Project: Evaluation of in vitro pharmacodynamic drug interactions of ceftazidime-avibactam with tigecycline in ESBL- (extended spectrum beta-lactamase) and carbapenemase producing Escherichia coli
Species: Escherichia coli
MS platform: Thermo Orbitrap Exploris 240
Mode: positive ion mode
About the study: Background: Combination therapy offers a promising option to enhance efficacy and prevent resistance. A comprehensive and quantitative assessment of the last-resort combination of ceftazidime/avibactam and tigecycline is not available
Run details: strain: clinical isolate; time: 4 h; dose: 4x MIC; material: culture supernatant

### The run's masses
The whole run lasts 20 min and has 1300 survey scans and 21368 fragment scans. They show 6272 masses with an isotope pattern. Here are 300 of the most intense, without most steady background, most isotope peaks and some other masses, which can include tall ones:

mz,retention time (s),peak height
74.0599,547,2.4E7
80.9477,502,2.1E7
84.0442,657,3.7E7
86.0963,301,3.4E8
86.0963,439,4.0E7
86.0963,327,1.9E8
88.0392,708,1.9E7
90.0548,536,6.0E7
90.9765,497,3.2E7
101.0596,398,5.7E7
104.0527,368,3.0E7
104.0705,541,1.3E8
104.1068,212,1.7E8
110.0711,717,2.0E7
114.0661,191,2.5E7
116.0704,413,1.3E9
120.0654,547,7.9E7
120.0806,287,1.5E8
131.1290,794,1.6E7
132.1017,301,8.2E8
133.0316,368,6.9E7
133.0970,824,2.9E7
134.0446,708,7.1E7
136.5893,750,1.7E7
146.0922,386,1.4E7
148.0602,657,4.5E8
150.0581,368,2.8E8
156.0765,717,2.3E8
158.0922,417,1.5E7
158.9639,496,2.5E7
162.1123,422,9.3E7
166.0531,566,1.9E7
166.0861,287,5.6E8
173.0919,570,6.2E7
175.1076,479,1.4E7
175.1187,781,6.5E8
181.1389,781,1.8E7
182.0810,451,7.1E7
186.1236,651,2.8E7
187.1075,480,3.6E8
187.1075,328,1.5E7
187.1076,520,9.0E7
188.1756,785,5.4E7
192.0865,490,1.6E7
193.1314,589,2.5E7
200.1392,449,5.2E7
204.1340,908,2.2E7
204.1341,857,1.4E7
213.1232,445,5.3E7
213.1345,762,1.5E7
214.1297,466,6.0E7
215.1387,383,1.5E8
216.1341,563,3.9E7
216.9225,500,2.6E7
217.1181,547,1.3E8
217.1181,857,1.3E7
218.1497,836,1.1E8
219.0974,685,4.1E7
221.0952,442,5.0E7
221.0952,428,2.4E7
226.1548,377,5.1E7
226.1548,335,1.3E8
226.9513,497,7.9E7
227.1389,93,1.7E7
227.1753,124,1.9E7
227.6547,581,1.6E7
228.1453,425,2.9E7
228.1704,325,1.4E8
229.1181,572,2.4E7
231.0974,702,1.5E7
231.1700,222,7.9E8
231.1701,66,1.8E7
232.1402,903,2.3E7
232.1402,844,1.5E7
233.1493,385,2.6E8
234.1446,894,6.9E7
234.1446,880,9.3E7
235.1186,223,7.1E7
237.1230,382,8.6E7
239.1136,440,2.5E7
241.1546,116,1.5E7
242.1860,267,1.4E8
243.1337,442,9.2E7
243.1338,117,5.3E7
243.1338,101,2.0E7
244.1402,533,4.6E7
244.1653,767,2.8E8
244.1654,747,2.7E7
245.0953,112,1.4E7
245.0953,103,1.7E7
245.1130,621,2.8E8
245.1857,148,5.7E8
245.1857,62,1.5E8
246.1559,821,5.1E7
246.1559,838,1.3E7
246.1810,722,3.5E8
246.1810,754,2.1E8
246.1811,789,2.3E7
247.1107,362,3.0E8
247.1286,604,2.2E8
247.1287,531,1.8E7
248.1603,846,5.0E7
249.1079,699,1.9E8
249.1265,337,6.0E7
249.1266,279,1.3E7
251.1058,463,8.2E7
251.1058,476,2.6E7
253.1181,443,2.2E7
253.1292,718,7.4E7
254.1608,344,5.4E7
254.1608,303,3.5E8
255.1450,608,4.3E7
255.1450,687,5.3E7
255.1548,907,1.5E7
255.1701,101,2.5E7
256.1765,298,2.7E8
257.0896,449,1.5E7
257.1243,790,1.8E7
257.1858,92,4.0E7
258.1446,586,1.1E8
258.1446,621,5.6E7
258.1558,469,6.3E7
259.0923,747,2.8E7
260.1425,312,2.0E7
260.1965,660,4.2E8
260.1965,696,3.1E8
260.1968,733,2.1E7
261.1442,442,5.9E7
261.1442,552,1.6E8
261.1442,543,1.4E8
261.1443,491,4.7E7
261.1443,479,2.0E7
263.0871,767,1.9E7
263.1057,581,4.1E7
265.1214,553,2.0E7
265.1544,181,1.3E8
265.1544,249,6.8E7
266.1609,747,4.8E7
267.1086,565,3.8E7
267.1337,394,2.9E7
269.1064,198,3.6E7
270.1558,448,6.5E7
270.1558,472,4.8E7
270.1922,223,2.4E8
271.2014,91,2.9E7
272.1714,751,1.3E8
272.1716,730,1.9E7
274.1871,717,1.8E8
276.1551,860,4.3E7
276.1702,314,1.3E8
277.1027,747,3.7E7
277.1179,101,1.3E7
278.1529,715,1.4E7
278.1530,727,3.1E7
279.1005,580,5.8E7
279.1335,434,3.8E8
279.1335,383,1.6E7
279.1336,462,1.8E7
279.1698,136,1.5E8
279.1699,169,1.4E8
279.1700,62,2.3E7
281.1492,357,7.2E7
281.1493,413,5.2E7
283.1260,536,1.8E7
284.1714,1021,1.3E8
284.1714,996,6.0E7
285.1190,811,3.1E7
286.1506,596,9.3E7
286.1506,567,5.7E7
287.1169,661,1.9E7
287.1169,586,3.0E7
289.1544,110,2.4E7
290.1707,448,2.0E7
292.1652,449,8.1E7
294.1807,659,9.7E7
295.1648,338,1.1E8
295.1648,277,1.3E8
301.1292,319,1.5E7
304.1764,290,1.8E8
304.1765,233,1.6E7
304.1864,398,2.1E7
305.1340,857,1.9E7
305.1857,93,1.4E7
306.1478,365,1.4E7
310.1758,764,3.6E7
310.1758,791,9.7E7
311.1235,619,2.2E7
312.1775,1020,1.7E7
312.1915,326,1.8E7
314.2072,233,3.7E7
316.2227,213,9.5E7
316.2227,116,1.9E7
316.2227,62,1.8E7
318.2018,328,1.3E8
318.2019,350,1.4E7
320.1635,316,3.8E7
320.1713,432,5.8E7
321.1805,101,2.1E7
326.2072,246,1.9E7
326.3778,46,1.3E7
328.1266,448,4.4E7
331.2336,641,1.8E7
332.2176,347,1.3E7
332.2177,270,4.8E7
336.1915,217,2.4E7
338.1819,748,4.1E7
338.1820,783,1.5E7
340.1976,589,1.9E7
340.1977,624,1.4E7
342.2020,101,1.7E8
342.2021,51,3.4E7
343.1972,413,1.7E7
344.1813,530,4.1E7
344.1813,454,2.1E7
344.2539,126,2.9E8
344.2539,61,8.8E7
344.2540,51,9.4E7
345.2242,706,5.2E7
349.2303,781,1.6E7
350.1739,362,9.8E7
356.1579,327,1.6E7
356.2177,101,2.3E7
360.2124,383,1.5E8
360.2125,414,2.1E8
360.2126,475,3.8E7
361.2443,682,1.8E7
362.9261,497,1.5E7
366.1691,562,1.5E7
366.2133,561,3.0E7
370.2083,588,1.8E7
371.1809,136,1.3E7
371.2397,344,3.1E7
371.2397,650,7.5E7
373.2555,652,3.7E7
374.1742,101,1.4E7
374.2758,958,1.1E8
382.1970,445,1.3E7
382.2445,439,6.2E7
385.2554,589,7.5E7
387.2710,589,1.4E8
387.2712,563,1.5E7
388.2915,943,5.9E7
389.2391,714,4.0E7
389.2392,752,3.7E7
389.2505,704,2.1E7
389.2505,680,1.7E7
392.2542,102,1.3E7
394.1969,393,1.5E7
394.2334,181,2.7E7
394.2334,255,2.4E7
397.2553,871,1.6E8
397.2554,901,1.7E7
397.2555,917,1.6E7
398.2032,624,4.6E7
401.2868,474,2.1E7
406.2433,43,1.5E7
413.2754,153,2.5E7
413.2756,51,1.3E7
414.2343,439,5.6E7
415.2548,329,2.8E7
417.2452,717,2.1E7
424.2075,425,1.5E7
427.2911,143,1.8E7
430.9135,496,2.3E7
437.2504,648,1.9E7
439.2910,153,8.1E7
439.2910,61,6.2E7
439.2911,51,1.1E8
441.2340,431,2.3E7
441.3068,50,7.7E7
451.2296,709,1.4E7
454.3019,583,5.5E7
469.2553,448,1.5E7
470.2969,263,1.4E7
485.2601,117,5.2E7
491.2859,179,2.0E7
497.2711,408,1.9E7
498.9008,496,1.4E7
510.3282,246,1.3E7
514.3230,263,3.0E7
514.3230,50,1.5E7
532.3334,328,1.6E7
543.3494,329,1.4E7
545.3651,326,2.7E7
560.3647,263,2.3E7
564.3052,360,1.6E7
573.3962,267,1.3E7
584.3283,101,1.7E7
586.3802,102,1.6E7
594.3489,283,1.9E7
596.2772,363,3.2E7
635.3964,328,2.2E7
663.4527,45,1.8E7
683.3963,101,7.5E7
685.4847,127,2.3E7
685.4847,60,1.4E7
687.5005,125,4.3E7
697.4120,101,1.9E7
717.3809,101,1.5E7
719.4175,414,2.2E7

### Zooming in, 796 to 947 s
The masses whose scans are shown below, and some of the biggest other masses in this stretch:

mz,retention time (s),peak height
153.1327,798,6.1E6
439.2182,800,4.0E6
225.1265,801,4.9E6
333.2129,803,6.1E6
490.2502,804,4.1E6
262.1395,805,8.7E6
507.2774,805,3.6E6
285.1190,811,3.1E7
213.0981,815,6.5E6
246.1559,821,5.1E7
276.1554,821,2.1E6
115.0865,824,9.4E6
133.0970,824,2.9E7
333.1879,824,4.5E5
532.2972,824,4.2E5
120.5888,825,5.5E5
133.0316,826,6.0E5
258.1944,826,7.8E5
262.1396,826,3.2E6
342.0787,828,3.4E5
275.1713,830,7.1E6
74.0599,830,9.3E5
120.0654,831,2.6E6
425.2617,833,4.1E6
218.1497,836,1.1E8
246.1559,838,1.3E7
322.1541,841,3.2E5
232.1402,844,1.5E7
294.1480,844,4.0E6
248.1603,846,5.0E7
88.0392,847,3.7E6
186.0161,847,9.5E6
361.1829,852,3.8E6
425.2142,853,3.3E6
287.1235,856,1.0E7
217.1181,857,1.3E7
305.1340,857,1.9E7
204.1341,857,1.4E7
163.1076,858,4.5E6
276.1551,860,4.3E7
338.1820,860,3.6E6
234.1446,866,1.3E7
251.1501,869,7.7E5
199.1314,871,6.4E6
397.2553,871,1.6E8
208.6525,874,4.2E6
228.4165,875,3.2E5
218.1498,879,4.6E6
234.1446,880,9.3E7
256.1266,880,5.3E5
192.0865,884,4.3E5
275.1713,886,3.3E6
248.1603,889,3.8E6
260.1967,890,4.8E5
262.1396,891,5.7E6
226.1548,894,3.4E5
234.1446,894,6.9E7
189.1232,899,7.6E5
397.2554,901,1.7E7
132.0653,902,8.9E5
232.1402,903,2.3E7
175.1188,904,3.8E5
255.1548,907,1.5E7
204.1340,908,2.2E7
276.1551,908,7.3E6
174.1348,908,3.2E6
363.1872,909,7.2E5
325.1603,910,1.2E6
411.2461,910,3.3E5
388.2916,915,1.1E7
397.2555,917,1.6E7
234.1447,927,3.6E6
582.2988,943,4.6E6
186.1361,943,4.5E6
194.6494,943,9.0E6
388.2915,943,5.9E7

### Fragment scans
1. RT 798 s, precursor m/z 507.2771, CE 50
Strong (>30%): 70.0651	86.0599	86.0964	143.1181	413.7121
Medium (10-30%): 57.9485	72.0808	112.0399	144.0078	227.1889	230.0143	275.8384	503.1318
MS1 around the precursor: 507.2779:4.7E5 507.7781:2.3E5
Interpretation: Composition C20H39N6O9+; not identified further. Another ion of the same compound would help confirm this.
Peak formulas, by exact mass: 143.1181 C7H15N2O+; 112.0399 C5H6NO2+; 86.0964 C5H12N+; 86.0599 C4H8NO+; 72.0808 C4H10N+; 70.0651 C4H8N+

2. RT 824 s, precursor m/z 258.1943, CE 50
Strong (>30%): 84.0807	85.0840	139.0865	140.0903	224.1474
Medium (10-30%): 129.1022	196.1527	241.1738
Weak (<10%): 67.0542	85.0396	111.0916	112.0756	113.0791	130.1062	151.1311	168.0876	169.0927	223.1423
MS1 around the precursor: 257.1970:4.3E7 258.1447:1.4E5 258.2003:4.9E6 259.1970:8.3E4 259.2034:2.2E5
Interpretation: By mass alone: 139.0865 C7H11N2O+, 129.1022 C6H13N2O+, 85.0396 C3H5N2O+, 84.0807 C5H10N+, 67.0542 C5H7+. Commonly read as 84.0807 (lysine or pipecolate immonium), though other structures fit. The spectrum may be mixed.

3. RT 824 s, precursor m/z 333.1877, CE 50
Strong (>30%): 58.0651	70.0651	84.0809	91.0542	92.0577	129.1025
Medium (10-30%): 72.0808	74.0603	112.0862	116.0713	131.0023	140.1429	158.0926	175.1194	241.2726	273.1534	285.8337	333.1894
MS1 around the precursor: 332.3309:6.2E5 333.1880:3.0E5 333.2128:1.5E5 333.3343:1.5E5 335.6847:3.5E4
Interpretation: C12H25N6O5+; most likely C12H24N6O5 as [M+H]+. No structure assigned. Likely class: Polypeptides.
Peak formulas, by exact mass: 333.1894 precursor; 175.1194 C6H15N4O2+; 158.0926 C6H12N3O2+; 140.1429 C9H18N+; 129.1025 C6H13N2O+; 116.0713 C5H10NO2+; 112.0862 C5H10N3+; 91.0542 C7H7+; 84.0809 C5H10N+; 74.0603 C3H8NO+; 72.0808 C4H10N+; 70.0651 C4H8N+; 58.0651 C3H8N+

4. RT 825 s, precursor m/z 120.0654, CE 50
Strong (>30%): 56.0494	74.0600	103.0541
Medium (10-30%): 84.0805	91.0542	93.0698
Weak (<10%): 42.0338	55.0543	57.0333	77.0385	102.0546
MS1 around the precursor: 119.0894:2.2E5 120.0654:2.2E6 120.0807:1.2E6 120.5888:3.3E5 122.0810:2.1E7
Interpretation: Composition C4H10NO3+; not identified further.

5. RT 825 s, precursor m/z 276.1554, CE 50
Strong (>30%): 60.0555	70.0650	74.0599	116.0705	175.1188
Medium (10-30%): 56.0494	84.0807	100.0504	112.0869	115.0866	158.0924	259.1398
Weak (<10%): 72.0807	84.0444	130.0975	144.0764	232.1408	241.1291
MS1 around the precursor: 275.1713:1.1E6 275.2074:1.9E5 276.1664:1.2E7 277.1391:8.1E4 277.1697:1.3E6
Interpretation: Tentative composition C11H22N3O5+. The spectrum may be mixed.
Peak formulas, by exact mass: 158.0924 C6H12N3O2+; 144.0764 C5H10N3O2+; 130.0975 C5H12N3O+; 116.0705 C5H10NO2+; 115.0866 C5H11N2O+; 112.0869 C5H10N3+; 100.0504 C3H6N3O+; 84.0807 C5H10N+; 84.0444 C4H6NO+; 74.0599 C3H8NO+; 72.0807 C4H10N+; 70.0650 C4H8N+; 56.0494 C3H6N+

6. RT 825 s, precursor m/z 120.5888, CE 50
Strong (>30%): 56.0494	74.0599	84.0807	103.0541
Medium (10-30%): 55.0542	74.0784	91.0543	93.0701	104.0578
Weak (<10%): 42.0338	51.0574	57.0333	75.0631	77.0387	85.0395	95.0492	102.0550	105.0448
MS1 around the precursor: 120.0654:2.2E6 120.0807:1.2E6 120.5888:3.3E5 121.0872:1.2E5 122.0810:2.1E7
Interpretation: No confident match or formula.

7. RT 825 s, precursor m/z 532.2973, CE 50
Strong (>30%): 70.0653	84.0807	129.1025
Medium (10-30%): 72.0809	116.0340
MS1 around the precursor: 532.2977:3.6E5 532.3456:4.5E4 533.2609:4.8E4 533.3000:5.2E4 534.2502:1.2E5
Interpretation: By mass alone: 129.1025 C6H13N2O+, 116.0340 C4H6NO3+, 84.0807 C5H10N+, 72.0809 C4H10N+, 70.0653 C4H8N+. Commonly read as 84.0807 (lysine or pipecolate immonium), 70.0653 (proline immonium), though other structures fit. Ranked ion formulas (unconfirmed): C23H42N5O9+, score 0.38.

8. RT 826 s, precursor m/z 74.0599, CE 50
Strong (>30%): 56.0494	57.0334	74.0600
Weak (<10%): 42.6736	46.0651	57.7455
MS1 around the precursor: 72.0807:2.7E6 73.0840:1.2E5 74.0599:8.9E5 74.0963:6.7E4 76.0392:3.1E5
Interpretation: C3H8NO+; most likely C3H7NO as [M+H]+. No structure assigned.
Structure candidates for C3H7NO [M+H]+, most likely first: Aminoacetone, CC(=O)CN (0.39); Propanamide, CCC(N)=O (0.09); 2-aminoprop-2-en-1-ol, C=C(N)CO (0.03); not listed (0.49)
Peak formulas, by exact mass: 74.0600 precursor; 57.0334 C3H5O+ (NH3 lost); 56.0494 C3H6N+ (H2O lost); 46.0651 C2H8N+ (CO lost)

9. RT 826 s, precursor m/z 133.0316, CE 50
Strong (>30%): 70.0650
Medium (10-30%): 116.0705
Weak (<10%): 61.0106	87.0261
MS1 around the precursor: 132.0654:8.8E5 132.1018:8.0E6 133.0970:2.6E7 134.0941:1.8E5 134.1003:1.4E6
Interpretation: No annotation. The spectrum may be mixed.

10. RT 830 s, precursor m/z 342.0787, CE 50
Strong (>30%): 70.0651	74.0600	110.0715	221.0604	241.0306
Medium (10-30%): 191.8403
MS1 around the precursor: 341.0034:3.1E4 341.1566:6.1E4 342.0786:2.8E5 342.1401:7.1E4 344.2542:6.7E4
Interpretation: C10H20N3O6S2+; most likely C10H19N3O6S2 as [M+H]+. No structure assigned. Likely class: Carboxylic acids and derivatives.
Structure candidates for C10H19N3O6S2 [M+H]+, most likely first: CC(O)C(N)C(=O)NC(CSSCC(N)C(=O)O)C(=O)O (in silico) (0.20); not listed (0.80)
Peak formulas, by exact mass: 241.0306 C6H13N2O4S2+; 110.0715 C5H8N3+; 74.0600 C3H8NO+; 70.0651 C4H8N+

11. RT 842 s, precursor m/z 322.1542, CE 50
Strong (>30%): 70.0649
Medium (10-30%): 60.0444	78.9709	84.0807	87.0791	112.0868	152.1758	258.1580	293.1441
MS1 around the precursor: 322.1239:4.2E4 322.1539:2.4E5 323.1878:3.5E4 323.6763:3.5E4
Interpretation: C11H24N5O4S+; most likely C11H23N5O4S as [M+H]+. No structure assigned. Likely class: Carboxylic acids and derivatives. This scan alone may not settle the call.
Peak formulas, by exact mass: 112.0868 C5H10N3+; 84.0807 C5H10N+; 70.0649 C4H8N+; 60.0444 C2H6NO+

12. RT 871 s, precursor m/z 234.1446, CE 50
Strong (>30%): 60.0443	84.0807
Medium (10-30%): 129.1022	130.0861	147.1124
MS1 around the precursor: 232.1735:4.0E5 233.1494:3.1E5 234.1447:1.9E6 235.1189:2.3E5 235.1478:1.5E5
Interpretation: Likely Seryl-lysine, NCCCCC(NC(=O)C(N)CO)C(=O)O or a close isomer (C9H19N3O4, [M+H]+). Likely class: Carboxylic acids and derivatives.
Peak formulas, by exact mass: 147.1124 C6H15N2O2+ (C3H5NO2 lost); 130.0861 C6H12NO2+; 129.1022 C6H13N2O+; 84.0807 C5H10N+; 60.0443 C2H6NO+

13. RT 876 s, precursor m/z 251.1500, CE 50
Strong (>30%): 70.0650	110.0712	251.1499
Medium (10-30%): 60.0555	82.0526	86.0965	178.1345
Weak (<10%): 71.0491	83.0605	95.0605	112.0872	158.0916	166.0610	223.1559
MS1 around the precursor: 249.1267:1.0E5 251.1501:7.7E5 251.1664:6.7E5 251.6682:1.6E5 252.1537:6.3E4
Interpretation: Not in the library, but it fragments like Cyclo(his-pro) (O=C1NC(Cc2cnc[nH]2)C(=O)N2CCCC12) offset by +16.0313 = +CH4. 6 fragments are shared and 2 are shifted. So [M+H]+ of C12H18N4O2. Treat the relationship as a lead only.
Peak formulas, by exact mass: 251.1499 precursor; 223.1559 C11H19N4O+ (CO lost); 178.1345 C10H16N3+ (C2H3NO2 lost); 166.0610 C7H8N3O2+ (C5H11N lost); 110.0712 C5H8N3+; 95.0605 C5H7N2+; 86.0965 C5H12N+; 83.0605 C4H7N2+; 70.0650 C4H8N+

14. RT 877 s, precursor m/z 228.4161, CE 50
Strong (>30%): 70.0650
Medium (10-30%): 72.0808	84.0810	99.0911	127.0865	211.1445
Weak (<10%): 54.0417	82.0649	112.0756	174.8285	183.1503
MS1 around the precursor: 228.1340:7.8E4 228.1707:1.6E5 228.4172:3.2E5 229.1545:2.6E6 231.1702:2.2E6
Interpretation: Unassigned.

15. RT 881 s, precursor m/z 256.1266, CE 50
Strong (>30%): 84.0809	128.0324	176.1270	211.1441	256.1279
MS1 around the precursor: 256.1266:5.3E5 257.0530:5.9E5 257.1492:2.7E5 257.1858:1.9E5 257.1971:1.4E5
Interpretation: Comes out with scan 12, and the two masses fit one molecule, C9H19N3O4, as [M+H]+ there and [M+Na]+ here. That would make the ion C9H19N3NaO4+.
Peak formulas, by exact mass: 256.1279 precursor; 128.0324 C3H7NNaO3+; 84.0809 C5H10N+

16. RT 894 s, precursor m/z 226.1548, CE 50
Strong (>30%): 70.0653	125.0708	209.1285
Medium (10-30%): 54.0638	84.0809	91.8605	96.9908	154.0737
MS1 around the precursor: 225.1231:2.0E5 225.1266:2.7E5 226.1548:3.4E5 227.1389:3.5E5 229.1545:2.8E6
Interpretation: C11H20N3O2+; most likely C11H19N3O2 as [M+H]+. No structure assigned. Likely class: Carboxylic acids and derivatives.
Peak formulas, by exact mass: 209.1285 C11H17N2O2+ (NH3 lost); 154.0737 C7H10N2O2+•; 125.0708 C6H9N2O+; 84.0809 C5H10N+; 70.0653 C4H8N+

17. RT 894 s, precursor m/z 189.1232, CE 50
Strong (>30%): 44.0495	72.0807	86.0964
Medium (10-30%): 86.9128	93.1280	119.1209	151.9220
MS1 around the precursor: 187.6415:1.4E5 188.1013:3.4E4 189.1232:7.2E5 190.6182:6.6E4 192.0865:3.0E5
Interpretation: Composition C8H17N2O3+; not identified further. Likely class: Carboxylic acids and derivatives. Possibly formed in the source.
Peak formulas, by exact mass: 86.0964 C5H12N+; 72.0807 C4H10N+; 44.0495 C2H6N+

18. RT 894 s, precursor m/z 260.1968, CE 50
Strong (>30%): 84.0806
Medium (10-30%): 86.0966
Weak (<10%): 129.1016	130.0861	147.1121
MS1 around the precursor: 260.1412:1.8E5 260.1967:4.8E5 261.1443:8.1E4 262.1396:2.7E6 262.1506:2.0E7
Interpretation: C12H25N3O3, seen as [M+H]+. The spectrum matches H-Lys-Leu-OH, CC(C)CC(NC(=O)C(N)CCCCN)C(=O)O (MSI level 2). Alternative with the same formula: Lysyl-Isoleucine (CCC(C)C(NC(=O)C(N)CCCCN)C(=O)O). (Organic acids and derivatives > Carboxylic acids and derivatives).
Peak formulas, by exact mass: 147.1121 C6H15N2O2+; 130.0861 C6H12NO2+; 129.1016 C6H13N2O+; 86.0966 C5H12N+; 84.0806 C5H10N+

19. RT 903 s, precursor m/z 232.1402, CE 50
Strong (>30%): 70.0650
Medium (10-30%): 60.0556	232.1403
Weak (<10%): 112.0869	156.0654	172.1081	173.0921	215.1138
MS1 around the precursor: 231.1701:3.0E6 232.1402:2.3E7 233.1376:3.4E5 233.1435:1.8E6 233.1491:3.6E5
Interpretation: Composition C8H18N5O3+; not identified further. Likely class: Carboxylic acids and derivatives.
Peak formulas, by exact mass: 232.1403 precursor; 215.1138 C8H15N4O3+ (NH3 lost); 173.0921 C7H13N2O3+ (CH5N3 lost); 172.1081 C7H14N3O2+ (CH4N2O lost); 112.0869 C5H10N3+; 70.0650 C4H8N+

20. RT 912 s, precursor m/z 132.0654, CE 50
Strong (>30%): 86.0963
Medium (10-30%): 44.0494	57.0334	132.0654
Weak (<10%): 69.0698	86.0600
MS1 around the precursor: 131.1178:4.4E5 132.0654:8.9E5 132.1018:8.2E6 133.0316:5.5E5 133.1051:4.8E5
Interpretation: Composition C5H10NO3+; not identified further. Some main peaks are unassigned, so the spectrum may be mixed. The spectrum may be mixed.

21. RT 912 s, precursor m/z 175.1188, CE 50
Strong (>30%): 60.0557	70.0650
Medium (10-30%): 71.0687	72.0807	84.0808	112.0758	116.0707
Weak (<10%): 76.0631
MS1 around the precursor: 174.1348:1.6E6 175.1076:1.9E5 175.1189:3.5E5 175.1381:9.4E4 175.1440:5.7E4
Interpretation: [M+H]+ of C6H14N4O2, probably Arginine, NC(N)=NCCCC(N)C(=O)O. Likely class: Carboxylic acids and derivatives.
Structure candidates for C6H14N4O2 [M+H]+, most likely first: Arginine, NC(N)=NCCCC(N)C(=O)O (0.79); not listed (0.21)
Peak formulas, by exact mass: 116.0707 C5H10NO2+ (CH5N3 lost); 84.0808 C5H10N+ (CH5N3O2 lost); 72.0807 C4H10N+; 70.0650 C4H8N+

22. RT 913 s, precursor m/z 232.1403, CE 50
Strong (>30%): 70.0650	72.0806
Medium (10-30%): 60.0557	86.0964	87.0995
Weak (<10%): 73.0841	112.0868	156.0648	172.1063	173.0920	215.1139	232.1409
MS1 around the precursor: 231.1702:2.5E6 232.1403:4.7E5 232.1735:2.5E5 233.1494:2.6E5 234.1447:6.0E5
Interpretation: Tentatively Arginylglycine, N=C(N)NCCCC(N)C(=O)NCC(=O)O or a related isomer (C8H17N5O3, [M+H]+). Likely class: Carboxylic acids and derivatives.
Peak formulas, by exact mass: 232.1409 precursor; 215.1139 C8H15N4O3+ (NH3 lost); 173.0920 C7H13N2O3+ (CH5N3 lost); 112.0868 C5H10N3+; 86.0964 C5H12N+; 72.0806 C4H10N+; 70.0650 C4H8N+

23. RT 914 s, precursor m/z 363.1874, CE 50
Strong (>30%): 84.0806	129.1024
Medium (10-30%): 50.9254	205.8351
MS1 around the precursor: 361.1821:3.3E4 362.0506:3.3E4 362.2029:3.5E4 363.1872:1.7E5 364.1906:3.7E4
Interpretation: C14H27N4O7+; most likely C14H26N4O7 as [M+H]+. No structure assigned. This scan alone may not settle the call.
Peak formulas, by exact mass: 129.1024 C6H13N2O+; 84.0806 C5H10N+

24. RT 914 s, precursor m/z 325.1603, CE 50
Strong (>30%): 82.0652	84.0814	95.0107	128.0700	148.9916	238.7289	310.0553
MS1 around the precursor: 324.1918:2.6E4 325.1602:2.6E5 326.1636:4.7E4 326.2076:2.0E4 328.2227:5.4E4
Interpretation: C12H25N2O8+; most likely C12H24N2O8 as [M+H]+. No structure assigned.
Structure candidates for C12H24N2O8 [M+H]+, most likely first: 5-(beta-galactosyloxy)-lysine, NCC(CCC(N)C(=O)O)OC1OC(CO)C(O)C(O)C1O (0.42); NCC(O)CCC(NC1OC(CO)C(O)C(O)C1O)C(=O)O (0.07); not listed (0.51)
Peak formulas, by exact mass: 128.0700 C6H10NO2+; 84.0814 C5H10N+; 82.0652 C5H8N+

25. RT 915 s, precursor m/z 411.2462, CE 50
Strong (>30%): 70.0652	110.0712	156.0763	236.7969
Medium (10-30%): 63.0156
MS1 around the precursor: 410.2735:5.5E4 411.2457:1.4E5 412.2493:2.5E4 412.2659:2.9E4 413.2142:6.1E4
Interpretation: Tentative composition C17H31N8O4+.
Structure candidates for C17H30N8O4 [M+H]+, most likely first: CC(N)C(=O)NC(CCCNC(=N)N(C)C)C(=O)NC(Cc1cnc[nH]1)C(=O)O (in silico) (0.07); CC(C)C(NC(=O)C(N)Cc1cnc[nH]1)C(=O)NC(CCCN=C(N)N)C(=O)O (0.03); not listed (0.90)
Peak formulas, by exact mass: 156.0763 C6H10N3O2+; 110.0712 C5H8N3+; 70.0652 C4H8N+

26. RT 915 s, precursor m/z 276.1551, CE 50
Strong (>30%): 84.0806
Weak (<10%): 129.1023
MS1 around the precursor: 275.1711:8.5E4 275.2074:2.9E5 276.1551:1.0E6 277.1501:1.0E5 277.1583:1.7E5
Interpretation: Tentatively lysylglutamic acid, NCCCCC(N)C(=O)NC(CCC(=O)O)C(=O)O or a related isomer (C11H21N3O5, [M+H]+). Likely class: Carboxylic acids and derivatives.
Peak formulas, by exact mass: 129.1023 C6H13N2O+; 84.0806 C5H10N+

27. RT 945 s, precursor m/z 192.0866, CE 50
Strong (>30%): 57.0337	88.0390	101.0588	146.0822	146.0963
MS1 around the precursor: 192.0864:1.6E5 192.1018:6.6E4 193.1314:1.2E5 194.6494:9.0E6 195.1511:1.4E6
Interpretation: C7H14NO5+; most likely C7H13NO5 as [M+H]+. No structure assigned.
Structure candidates for C7H13NO5 [M+H]+, most likely first: 3,4-Dihydroxy-2-(hydroxymethyl)-1-pyrrolidineacetic acid, O=C(O)CN1CC(O)C(O)C1CO (0.07); CC(O)COCC(=O)NCC(=O)O (in silico) (0.04); not listed (0.89)
Peak formulas, by exact mass: 101.0588 C5H9O2+ (C2H5NO3 lost); 88.0390 C3H6NO2+; 57.0337 C3H5O+

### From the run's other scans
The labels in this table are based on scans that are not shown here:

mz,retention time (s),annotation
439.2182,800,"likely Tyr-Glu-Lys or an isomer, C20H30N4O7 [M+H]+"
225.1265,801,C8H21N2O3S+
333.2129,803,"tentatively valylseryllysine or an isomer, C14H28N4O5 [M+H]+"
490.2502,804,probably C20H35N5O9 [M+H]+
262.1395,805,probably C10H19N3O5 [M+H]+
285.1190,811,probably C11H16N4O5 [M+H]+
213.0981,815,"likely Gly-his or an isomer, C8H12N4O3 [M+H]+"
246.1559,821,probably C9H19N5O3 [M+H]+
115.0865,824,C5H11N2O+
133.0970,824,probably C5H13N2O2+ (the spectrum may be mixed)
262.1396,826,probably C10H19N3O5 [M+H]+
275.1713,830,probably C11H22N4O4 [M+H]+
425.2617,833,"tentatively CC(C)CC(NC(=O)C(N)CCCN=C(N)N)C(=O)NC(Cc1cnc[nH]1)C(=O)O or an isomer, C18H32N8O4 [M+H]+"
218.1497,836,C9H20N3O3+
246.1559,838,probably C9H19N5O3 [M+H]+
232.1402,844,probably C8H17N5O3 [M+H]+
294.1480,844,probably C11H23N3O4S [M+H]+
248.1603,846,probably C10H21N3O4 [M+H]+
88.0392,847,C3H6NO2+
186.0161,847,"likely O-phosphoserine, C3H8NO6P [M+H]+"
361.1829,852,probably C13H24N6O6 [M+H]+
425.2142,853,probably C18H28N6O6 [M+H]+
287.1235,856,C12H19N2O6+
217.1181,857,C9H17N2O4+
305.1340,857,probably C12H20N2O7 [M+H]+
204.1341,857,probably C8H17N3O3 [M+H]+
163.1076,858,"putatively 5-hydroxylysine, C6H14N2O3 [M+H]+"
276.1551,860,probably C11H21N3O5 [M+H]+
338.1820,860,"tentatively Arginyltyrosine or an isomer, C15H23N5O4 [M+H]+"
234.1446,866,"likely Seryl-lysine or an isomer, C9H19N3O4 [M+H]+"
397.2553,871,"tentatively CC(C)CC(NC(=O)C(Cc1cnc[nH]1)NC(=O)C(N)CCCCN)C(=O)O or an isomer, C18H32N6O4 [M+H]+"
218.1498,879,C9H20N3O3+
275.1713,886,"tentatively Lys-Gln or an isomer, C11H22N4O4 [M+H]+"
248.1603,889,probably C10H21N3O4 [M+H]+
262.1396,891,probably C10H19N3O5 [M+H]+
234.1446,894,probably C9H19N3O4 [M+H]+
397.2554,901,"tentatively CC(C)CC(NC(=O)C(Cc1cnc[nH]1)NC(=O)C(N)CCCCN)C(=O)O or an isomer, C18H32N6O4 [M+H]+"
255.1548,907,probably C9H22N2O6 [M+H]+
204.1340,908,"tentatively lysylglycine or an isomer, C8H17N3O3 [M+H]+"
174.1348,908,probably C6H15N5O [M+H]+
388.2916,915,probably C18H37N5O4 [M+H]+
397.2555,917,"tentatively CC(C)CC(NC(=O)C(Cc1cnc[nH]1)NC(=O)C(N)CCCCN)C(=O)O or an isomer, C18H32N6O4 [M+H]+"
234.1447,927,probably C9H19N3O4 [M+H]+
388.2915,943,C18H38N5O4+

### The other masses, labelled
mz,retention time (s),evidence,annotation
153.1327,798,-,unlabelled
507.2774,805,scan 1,probably C20H39N6O9+
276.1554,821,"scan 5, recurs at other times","tentatively C11H22N3O5+ (the spectrum may be mixed) (perhaps background, or a peak's tail)"
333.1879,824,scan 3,probably C12H24N6O5 [M+H]+
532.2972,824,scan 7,unlabelled
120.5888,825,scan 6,unlabelled
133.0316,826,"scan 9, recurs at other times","unlabelled (perhaps background, or a peak's tail)"
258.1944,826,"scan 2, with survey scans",probably an isotope peak of 257.1970
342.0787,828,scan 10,probably C10H19N3O6S2 [M+H]+
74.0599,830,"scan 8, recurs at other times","probably C3H7NO [M+H]+ (perhaps background, or a peak's tail)"
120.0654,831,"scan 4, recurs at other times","probably C4H10NO3+ (perhaps background, or a peak's tail)"
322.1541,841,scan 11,probably C11H23N5O4S [M+H]+
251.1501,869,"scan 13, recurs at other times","probably C12H18N4O2 [M+H]+ (perhaps background, or a peak's tail)"
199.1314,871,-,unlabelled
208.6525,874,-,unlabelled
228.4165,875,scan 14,unlabelled
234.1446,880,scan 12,"likely Seryl-lysine or an isomer, C9H19N3O4 [M+H]+"
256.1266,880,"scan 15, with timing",probably [M+Na]+ of the molecule that gives 234.1446 (likely Seryl-lysine or an isomer)
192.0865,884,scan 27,probably C7H13NO5 [M+H]+
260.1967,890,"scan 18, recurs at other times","putatively H-Lys-Leu-OH or an isomer, C12H25N3O3 [M+H]+ (perhaps background, or a peak's tail)"
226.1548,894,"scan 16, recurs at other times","probably C11H19N3O2 [M+H]+ (perhaps background, or a peak's tail)"
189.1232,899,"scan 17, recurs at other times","C8H17N2O3+ (perhaps background, or a peak's tail)"
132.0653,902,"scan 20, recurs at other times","probably C5H10NO3+ (the spectrum may be mixed) (perhaps background, or a peak's tail)"
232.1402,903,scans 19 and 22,"tentatively Arginylglycine or an isomer, C8H17N5O3 [M+H]+"
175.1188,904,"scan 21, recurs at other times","likely Arginine, C6H14N4O2 [M+H]+ (perhaps background, or a peak's tail)"
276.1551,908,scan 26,"tentatively lysylglutamic acid or an isomer, C11H21N3O5 [M+H]+"
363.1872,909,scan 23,probably C14H26N4O7 [M+H]+
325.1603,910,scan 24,probably C12H24N2O8 [M+H]+
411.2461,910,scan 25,tentatively C17H31N8O4+
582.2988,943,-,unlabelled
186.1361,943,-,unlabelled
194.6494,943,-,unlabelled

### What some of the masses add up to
- At 880 s, 2 masses probably come from one molecule, likely Seryl-lysine or an isomer (C9H19N3O4): 234.1446 [M+H]+ and 256.1266 [M+Na]+.